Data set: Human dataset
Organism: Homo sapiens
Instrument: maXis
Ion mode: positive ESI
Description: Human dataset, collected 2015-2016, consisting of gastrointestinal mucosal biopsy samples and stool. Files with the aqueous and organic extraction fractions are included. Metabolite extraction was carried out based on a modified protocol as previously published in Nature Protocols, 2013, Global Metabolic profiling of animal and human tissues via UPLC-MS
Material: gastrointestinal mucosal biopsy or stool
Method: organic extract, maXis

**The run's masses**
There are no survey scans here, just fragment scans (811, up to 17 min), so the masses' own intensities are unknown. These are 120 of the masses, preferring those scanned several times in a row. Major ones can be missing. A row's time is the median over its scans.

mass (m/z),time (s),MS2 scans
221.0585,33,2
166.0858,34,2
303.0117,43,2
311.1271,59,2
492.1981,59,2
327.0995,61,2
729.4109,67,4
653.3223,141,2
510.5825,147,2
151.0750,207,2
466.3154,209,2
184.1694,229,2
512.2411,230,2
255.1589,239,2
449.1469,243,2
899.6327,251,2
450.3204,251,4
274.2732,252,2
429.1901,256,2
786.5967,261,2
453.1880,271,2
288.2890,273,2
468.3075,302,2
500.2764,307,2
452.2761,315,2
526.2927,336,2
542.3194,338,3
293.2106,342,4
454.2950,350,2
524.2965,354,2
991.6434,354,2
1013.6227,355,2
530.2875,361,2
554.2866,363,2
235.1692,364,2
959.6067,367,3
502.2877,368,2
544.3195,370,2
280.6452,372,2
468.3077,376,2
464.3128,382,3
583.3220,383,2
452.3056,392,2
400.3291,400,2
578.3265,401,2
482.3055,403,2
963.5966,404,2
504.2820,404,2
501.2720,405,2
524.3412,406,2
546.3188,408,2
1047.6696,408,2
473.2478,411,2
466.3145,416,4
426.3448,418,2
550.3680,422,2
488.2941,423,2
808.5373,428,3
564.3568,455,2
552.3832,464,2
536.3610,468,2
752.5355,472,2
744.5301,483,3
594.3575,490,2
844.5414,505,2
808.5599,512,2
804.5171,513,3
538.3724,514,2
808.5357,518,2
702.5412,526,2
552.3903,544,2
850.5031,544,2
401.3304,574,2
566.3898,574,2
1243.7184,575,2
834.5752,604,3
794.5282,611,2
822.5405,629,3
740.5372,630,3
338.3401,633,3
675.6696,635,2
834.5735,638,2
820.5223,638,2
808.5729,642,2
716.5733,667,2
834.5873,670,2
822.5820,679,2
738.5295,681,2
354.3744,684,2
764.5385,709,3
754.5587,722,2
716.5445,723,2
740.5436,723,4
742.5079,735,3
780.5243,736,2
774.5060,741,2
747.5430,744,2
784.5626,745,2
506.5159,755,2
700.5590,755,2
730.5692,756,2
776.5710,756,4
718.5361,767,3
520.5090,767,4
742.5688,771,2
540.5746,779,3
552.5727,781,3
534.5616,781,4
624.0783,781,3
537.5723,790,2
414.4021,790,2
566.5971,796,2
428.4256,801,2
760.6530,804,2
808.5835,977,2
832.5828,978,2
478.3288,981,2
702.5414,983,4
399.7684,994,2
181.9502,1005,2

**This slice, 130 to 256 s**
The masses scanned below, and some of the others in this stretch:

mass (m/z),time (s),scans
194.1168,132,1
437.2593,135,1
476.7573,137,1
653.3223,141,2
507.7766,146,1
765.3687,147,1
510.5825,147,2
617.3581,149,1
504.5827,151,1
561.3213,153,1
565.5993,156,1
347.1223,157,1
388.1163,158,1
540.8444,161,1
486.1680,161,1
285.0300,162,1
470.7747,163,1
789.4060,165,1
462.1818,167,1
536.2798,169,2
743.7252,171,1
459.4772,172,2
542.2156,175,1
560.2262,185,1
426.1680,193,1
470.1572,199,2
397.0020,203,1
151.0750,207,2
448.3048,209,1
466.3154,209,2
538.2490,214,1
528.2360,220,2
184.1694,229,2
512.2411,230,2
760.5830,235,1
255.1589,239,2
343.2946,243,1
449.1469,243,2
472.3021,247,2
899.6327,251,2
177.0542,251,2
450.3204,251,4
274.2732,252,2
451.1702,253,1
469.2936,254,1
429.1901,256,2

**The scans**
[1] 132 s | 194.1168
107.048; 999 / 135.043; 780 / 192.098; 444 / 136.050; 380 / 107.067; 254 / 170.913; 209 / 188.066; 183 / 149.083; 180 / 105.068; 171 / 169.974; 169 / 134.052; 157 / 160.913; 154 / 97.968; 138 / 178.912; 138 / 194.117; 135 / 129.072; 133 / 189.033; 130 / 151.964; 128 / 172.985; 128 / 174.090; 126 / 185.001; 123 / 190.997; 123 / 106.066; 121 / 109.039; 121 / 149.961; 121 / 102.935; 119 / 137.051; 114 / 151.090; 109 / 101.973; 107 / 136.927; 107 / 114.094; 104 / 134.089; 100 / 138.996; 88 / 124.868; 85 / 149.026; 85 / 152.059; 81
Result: Likely formula C11H15NO2 ([M+H]+, ion C11H16NO2+). Much of the strong signal is not assigned to this ion.

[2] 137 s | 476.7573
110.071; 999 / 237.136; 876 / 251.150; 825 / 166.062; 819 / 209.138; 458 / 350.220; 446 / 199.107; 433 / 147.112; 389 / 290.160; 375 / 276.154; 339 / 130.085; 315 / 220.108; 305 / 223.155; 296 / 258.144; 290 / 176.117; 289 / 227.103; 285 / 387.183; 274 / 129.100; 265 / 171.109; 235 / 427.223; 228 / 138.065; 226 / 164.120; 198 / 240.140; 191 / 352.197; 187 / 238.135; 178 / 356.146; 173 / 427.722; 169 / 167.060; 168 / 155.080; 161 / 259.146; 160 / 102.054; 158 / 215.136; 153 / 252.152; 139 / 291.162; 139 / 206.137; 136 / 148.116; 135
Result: Low-mass fragments fit 147.112 C6H15N2O2+, 110.071 C5H8N3+, 102.054 C4H8NO2+. Possible markers: 110.071 (histidine immonium).

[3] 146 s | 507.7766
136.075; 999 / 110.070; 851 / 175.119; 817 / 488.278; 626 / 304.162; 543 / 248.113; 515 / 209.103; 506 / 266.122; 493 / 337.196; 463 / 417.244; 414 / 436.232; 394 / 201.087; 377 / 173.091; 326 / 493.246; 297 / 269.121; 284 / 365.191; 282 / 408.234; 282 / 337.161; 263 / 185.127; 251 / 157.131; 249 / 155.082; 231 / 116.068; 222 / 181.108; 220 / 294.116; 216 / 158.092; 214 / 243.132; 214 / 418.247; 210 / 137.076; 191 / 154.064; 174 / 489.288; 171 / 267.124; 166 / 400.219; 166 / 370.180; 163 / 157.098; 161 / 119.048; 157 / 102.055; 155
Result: Low-mass fragments fit 110.070 C5H8N3+, 102.055 C4H8NO2+. Possible markers: 110.070 (histidine immonium).

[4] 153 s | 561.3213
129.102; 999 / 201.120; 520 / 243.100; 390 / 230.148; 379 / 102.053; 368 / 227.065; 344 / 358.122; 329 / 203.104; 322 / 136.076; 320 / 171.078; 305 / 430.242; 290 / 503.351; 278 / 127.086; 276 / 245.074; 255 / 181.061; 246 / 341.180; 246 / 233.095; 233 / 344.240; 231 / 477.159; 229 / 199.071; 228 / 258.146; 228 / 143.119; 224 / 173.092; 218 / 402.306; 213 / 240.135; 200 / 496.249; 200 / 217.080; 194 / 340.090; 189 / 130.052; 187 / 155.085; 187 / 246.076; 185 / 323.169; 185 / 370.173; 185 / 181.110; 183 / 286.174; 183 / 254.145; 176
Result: Low-mass fragments fit 155.085 C12H11+, 136.076 C8H10NO+, 129.102 C6H13N2O+. Possible markers: 136.076 (tyrosine immonium).

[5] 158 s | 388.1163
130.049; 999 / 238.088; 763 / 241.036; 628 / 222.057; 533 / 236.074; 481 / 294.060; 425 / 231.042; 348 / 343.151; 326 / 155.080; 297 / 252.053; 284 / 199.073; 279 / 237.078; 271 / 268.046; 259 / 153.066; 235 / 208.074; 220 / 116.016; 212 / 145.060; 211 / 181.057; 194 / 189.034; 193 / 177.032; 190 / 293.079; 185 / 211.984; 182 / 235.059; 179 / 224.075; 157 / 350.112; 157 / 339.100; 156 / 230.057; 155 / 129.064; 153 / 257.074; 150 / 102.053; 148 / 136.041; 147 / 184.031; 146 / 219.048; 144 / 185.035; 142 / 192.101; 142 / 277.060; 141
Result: Low-mass fragments fit 145.060 C5H9N2O3+, 130.049 C5H8NO3+. Formula candidates: C15H22N3O7S+, score 0.14.

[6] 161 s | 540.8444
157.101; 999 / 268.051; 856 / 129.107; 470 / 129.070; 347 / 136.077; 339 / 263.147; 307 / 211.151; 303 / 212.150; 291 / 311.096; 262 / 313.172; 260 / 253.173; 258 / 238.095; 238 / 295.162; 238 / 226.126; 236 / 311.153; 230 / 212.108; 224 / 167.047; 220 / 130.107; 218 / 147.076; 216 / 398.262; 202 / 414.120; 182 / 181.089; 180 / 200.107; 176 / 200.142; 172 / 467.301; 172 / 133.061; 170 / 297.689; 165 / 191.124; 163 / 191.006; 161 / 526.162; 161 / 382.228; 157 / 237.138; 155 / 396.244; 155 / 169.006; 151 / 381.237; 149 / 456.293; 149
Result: Low-mass fragments fit 157.101 C12H13+, 147.076 C5H11N2O3+, 129.070 C10H9+.

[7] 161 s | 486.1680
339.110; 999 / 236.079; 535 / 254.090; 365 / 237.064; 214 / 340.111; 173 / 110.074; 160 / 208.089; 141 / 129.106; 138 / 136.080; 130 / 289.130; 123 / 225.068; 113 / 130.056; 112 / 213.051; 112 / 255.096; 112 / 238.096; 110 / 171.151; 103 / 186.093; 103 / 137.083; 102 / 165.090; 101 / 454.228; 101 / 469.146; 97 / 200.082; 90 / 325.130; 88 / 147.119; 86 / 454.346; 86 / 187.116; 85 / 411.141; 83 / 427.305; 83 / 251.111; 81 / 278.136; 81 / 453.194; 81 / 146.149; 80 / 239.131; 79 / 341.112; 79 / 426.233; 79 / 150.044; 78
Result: Unknown.

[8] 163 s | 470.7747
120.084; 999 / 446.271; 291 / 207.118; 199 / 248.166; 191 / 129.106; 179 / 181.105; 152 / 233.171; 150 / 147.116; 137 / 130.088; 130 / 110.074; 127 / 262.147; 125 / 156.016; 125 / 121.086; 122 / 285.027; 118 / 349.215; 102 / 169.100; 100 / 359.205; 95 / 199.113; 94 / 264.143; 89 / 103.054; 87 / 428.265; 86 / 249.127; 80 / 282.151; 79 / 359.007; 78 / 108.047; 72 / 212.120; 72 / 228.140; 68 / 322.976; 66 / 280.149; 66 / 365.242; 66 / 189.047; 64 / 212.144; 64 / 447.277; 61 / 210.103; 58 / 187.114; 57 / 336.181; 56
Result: Low-mass fragments fit 169.100 C13H13+, 147.116 C11H15+, 103.054 C8H7+.

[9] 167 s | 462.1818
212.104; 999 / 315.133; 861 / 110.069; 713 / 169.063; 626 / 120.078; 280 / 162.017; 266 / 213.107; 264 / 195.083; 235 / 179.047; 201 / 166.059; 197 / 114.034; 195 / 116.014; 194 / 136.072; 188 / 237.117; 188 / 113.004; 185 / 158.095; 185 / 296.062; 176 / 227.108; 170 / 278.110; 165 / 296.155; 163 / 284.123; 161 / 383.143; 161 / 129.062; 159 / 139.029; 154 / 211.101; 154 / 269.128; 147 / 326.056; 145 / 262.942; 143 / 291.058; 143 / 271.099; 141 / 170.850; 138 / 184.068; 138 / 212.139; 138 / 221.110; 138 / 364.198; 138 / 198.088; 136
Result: Low-mass fragments fit 158.095 C11H12N+.

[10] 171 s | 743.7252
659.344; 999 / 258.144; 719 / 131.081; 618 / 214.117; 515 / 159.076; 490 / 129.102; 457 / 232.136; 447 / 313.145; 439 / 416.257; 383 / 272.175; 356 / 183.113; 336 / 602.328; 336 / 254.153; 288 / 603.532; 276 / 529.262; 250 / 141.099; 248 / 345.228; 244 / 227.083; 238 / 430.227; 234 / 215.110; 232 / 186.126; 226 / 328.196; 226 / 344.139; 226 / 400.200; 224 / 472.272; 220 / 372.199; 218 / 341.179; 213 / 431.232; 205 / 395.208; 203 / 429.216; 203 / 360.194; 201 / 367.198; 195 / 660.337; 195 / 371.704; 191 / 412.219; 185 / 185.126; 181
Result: Low-mass fragments fit 159.076 C6H11N2O3+, 131.081 C5H11N2O2+, 129.102 C6H13N2O+.

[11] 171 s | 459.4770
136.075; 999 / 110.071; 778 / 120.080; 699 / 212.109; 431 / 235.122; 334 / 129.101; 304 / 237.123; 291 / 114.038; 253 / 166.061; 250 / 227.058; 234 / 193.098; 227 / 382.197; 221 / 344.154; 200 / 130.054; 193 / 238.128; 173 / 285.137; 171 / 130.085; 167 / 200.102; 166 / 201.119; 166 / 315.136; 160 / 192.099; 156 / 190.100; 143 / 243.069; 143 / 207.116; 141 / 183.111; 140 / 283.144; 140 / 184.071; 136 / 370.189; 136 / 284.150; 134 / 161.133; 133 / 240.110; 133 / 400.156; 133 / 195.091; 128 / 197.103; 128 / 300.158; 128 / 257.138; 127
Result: Low-mass fragments fit 161.133 C12H17+, 120.080 C8H10N+, 110.071 C5H8N3+. Possible markers: 120.080 (phenylalanine immonium), 110.071 (histidine immonium).

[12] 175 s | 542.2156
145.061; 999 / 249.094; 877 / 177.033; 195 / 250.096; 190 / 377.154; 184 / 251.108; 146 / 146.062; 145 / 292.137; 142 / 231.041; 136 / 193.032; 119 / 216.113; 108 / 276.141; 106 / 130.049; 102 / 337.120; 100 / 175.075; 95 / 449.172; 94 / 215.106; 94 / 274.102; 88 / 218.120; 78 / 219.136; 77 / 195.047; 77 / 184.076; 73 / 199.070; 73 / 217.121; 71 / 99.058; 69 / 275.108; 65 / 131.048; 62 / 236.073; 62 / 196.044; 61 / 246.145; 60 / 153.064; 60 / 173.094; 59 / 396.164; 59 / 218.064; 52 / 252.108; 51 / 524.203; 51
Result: Low-mass fragments fit 130.049 C5H8NO3+. Formula candidates: C24H36N3O9S+, score 0.19.

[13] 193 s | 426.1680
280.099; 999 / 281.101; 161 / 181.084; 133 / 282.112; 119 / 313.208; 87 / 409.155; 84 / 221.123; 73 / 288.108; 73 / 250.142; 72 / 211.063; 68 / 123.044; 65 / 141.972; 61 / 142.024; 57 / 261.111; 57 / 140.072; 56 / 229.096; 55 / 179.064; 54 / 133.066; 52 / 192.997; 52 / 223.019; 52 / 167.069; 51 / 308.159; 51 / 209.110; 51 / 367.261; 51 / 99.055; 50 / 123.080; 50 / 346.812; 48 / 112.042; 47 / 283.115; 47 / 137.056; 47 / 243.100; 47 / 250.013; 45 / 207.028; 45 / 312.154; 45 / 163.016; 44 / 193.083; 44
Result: Low-mass fragments fit 123.044 C7H7O2+, 99.055 C4H7N2O+. Formula candidates: C19H28N3O6S+, score 0.11.

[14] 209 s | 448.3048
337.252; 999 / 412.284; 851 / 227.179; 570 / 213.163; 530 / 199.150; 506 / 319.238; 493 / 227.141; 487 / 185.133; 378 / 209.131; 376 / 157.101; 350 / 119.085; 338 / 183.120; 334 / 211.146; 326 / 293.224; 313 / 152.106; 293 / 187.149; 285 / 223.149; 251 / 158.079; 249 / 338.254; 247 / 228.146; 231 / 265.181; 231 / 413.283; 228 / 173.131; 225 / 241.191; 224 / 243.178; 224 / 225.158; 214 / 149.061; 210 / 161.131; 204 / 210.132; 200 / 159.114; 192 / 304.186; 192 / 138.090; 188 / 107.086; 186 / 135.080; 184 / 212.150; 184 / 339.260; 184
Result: [M+H-H2O]+ of C26H43NO6, probably glycocholic acid, CC(CCC(=O)NCC(=O)O)C1CCC2C3C(O)CC4CC(O)CCC4(C)C3CC(O)C12C.
Chance of each structure for C26H43NO6 [M+H-H2O]+: glycocholic acid, CC(CCC(=O)NCC(=O)O)C1CCC2C3C(O)CC4CC(O)CCC4(C)C3CC(O)C12C (0.81); CC(CCC(=O)NCC(=O)O)C1CCC2C3(O)CCC4CC(O)CCC4(C)C3CC(O)C12C (0.03); something else (0.16)
Assigned peaks: m/z 107.086 C8H11+; m/z 119.085 C9H11+; m/z 135.080 C9H11O+; m/z 138.090 C8H12NO+; m/z 152.106 C9H14NO+; m/z 157.101 C12H13+; m/z 161.131 C12H17+; m/z 173.131 C13H17+; m/z 185.133 C14H17+; m/z 209.131 C16H17+; m/z 210.132 C8H20NO5+; m/z 213.163 C16H21+; m/z 227.179 C17H23+; m/z 265.181 C16H25O3+; m/z 337.252 C24H33O+; m/z 412.284 C26H38NO3+ loss of 2 H2O

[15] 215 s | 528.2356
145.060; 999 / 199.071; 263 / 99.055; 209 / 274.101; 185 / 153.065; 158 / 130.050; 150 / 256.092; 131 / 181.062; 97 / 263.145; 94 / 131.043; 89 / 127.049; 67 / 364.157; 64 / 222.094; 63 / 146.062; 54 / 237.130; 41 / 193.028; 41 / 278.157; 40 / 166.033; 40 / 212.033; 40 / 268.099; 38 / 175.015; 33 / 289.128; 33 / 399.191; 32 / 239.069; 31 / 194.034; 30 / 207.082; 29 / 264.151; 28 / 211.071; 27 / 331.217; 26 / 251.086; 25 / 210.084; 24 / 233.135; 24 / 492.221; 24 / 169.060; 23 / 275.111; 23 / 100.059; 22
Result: Likely formula C24H37N3O8S ([M+H]+, ion C24H38N3O8S+). Class: Carboxylic acids and derivatives.
Chance of each structure for C24H37N3O8S [M+H]+: CC(C)(C)c1cc(S(=O)CC(NC(=O)CCC(N)C(=O)O)C(=O)NCC(=O)O)cc(C(C)(C)C)c1O (in silico) (0.21); something else (0.79)
Assigned peaks: m/z 99.055 C4H7N2O+; m/z 127.049 C5H7N2O2+; m/z 130.050 C5H8NO3+; m/z 145.060 C5H9N2O3+; m/z 153.065 C7H9N2O2+; m/z 166.033 C8H8NOS+; m/z 199.071 C8H11N2O4+; m/z 222.094 C12H16NOS+; m/z 237.130 C14H21OS+; m/z 256.092 C10H14N3O5+; m/z 263.145 C16H23OS+; m/z 364.157 C19H26NO4S+

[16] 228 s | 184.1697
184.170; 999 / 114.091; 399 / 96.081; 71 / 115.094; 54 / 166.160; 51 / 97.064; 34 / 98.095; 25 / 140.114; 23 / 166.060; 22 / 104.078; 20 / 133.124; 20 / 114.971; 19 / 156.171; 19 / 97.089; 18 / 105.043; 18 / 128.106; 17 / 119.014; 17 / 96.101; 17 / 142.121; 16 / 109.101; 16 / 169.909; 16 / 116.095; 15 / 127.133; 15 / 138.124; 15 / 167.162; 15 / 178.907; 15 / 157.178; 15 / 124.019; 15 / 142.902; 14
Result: Likely formula C11H21NO ([M+H]+, ion C11H22NO+).
Assigned peaks: m/z 96.081 C6H10N+ loss of C5H12O; m/z 97.064 C6H9O+ loss of C5H13N; m/z 114.091 C6H12NO+ loss of C5H10; m/z 128.106 C7H14NO+ loss of C4H8; m/z 142.121 C8H16NO+ loss of C3H6; m/z 184.170 C11H22NO+ precursor

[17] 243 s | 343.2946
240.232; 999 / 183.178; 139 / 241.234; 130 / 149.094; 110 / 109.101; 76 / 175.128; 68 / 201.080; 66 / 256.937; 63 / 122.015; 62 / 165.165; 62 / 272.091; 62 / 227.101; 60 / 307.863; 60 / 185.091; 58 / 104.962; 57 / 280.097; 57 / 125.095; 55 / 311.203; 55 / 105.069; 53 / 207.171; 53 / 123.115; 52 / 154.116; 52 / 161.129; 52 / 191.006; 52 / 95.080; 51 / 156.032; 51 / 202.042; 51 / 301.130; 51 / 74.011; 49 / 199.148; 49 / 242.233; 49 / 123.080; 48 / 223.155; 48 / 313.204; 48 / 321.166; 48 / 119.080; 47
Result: Ion formula C19H39N2O3+; adduct and structure open. Class: Carboxylic acids and derivatives.
Assigned peaks: m/z 105.069 C8H9+; m/z 109.101 C8H13+; m/z 123.080 C8H11O+; m/z 125.095 C8H13O+; m/z 161.129 C7H17N2O2+; m/z 240.232 C15H30NO+

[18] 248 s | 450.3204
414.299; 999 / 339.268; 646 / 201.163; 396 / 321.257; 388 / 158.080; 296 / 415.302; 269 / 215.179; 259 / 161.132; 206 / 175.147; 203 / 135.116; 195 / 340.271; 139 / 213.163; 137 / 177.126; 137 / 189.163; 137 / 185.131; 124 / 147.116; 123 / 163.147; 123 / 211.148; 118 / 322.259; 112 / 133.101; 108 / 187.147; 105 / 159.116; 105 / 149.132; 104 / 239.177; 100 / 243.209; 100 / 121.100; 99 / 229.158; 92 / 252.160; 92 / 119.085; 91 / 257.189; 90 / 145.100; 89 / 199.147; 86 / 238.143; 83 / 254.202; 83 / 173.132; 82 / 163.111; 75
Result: Glycoursodeoxycholic acid, CC(CCC(=O)NCC(=O)O)C1CCC2C3C(O)CC4CC(O)CCC4(C)C3CCC12C or a close isomer (C26H43NO5, [M+H]+). Class: Steroids and steroid derivatives.
Chance of each structure for C26H43NO5 [M+H]+: Glycoursodeoxycholic acid, CC(CCC(=O)NCC(=O)O)C1CCC2C3C(O)CC4CC(O)CCC4(C)C3CCC12C (0.42); glycodeoxycholic acid, CC(CCC(=O)NCC(=O)O)C1CCC2C3CCC4CC(O)CCC4(C)C3CC(O)C12C (0.03); something else (0.55)
Assigned peaks: m/z 119.085 C9H11+; m/z 121.100 C9H13+; m/z 133.101 C10H13+; m/z 135.116 C10H15+; m/z 145.100 C11H13+; m/z 147.116 C11H15+; m/z 149.132 C11H17+; m/z 158.080 C7H12NO3+; m/z 159.116 C12H15+; m/z 161.132 C12H17+; m/z 163.111 C11H15O+; m/z 163.147 C12H19+; m/z 173.132 C13H17+; m/z 175.147 C13H19+; m/z 177.126 C12H17O+; m/z 185.131 C14H17+; m/z 187.147 C14H19+; m/z 189.163 C14H21+; m/z 199.147 C15H19+; m/z 201.163 C15H21+; m/z 211.148 C16H19+; m/z 213.163 C16H21+; m/z 215.179 C16H23+; m/z 229.158 C16H21O+; m/z 238.143 C13H20NO3+; m/z 239.177 C18H23+; m/z 243.209 C18H27+; m/z 252.160 C14H22NO3+; m/z 257.189 C18H25O+; m/z 321.257 C24H33+; m/z 339.268 C24H35O+; m/z 414.299 C26H40NO3+ loss of 2 H2O

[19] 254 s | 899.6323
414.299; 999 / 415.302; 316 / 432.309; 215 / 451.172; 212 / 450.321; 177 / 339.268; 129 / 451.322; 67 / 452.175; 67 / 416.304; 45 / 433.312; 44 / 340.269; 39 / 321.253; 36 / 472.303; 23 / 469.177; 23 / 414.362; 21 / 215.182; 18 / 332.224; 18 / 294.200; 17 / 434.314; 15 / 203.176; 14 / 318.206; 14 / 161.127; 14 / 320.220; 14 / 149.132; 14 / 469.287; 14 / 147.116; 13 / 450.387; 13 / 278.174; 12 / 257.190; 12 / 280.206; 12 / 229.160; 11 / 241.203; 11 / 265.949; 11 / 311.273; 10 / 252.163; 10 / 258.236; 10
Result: Appears at about the same time as scan 18, and the two masses fit one molecule, C26H43NO5, as [M+H]+ there and [2M+H]+ here. So this ion is probably C52H87N2O10+.
Assigned peaks: m/z 339.268 C24H35O+; m/z 414.299 C26H40NO3+; m/z 432.309 C26H42NO4+; m/z 450.321 C26H44NO5+

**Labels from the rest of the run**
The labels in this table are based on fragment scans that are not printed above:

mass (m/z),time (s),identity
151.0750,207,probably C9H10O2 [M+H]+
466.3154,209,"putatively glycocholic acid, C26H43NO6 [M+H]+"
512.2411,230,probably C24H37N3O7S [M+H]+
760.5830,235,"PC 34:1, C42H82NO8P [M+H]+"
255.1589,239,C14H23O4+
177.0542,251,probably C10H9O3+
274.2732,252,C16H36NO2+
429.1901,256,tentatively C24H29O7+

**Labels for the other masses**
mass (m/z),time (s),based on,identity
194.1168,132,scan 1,probably C11H15NO2 [M+H]+ (the spectrum may be mixed)
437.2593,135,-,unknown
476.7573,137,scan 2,unknown
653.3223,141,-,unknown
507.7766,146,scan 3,unknown
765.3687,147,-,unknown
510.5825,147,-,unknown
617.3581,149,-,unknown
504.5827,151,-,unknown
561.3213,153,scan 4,unknown
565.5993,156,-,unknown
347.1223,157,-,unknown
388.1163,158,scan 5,unknown
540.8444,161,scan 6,unknown
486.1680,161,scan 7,unknown
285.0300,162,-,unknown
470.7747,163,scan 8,unknown
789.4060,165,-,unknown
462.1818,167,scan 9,unknown
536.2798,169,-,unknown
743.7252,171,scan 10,unknown
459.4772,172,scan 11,unknown
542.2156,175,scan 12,unknown
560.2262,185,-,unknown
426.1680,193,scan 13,unknown
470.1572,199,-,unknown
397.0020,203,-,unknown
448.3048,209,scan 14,"likely glycocholic acid, C26H43NO6 [M+H-H2O]+"
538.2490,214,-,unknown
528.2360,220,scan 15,probably C24H37N3O8S [M+H]+
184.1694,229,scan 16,probably C11H21NO [M+H]+
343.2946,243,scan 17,C19H39N2O3+
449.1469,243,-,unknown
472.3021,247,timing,probably [M+Na]+ of the molecule that gives 450.3204 (Glycoursodeoxycholic acid or an isomer)
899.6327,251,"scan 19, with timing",probably [2M+H]+ of the molecule that gives 450.3204 (Glycoursodeoxycholic acid or an isomer)
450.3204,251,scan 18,"Glycoursodeoxycholic acid or an isomer, C26H43NO5 [M+H]+"
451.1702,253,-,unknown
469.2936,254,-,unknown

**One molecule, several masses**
- At 251 s, 3 masses probably come from one molecule, Glycoursodeoxycholic acid or an isomer (C26H43NO5): 450.3204 [M+H]+, 472.3021 [M+Na]+ and 899.6327 [2M+H]+.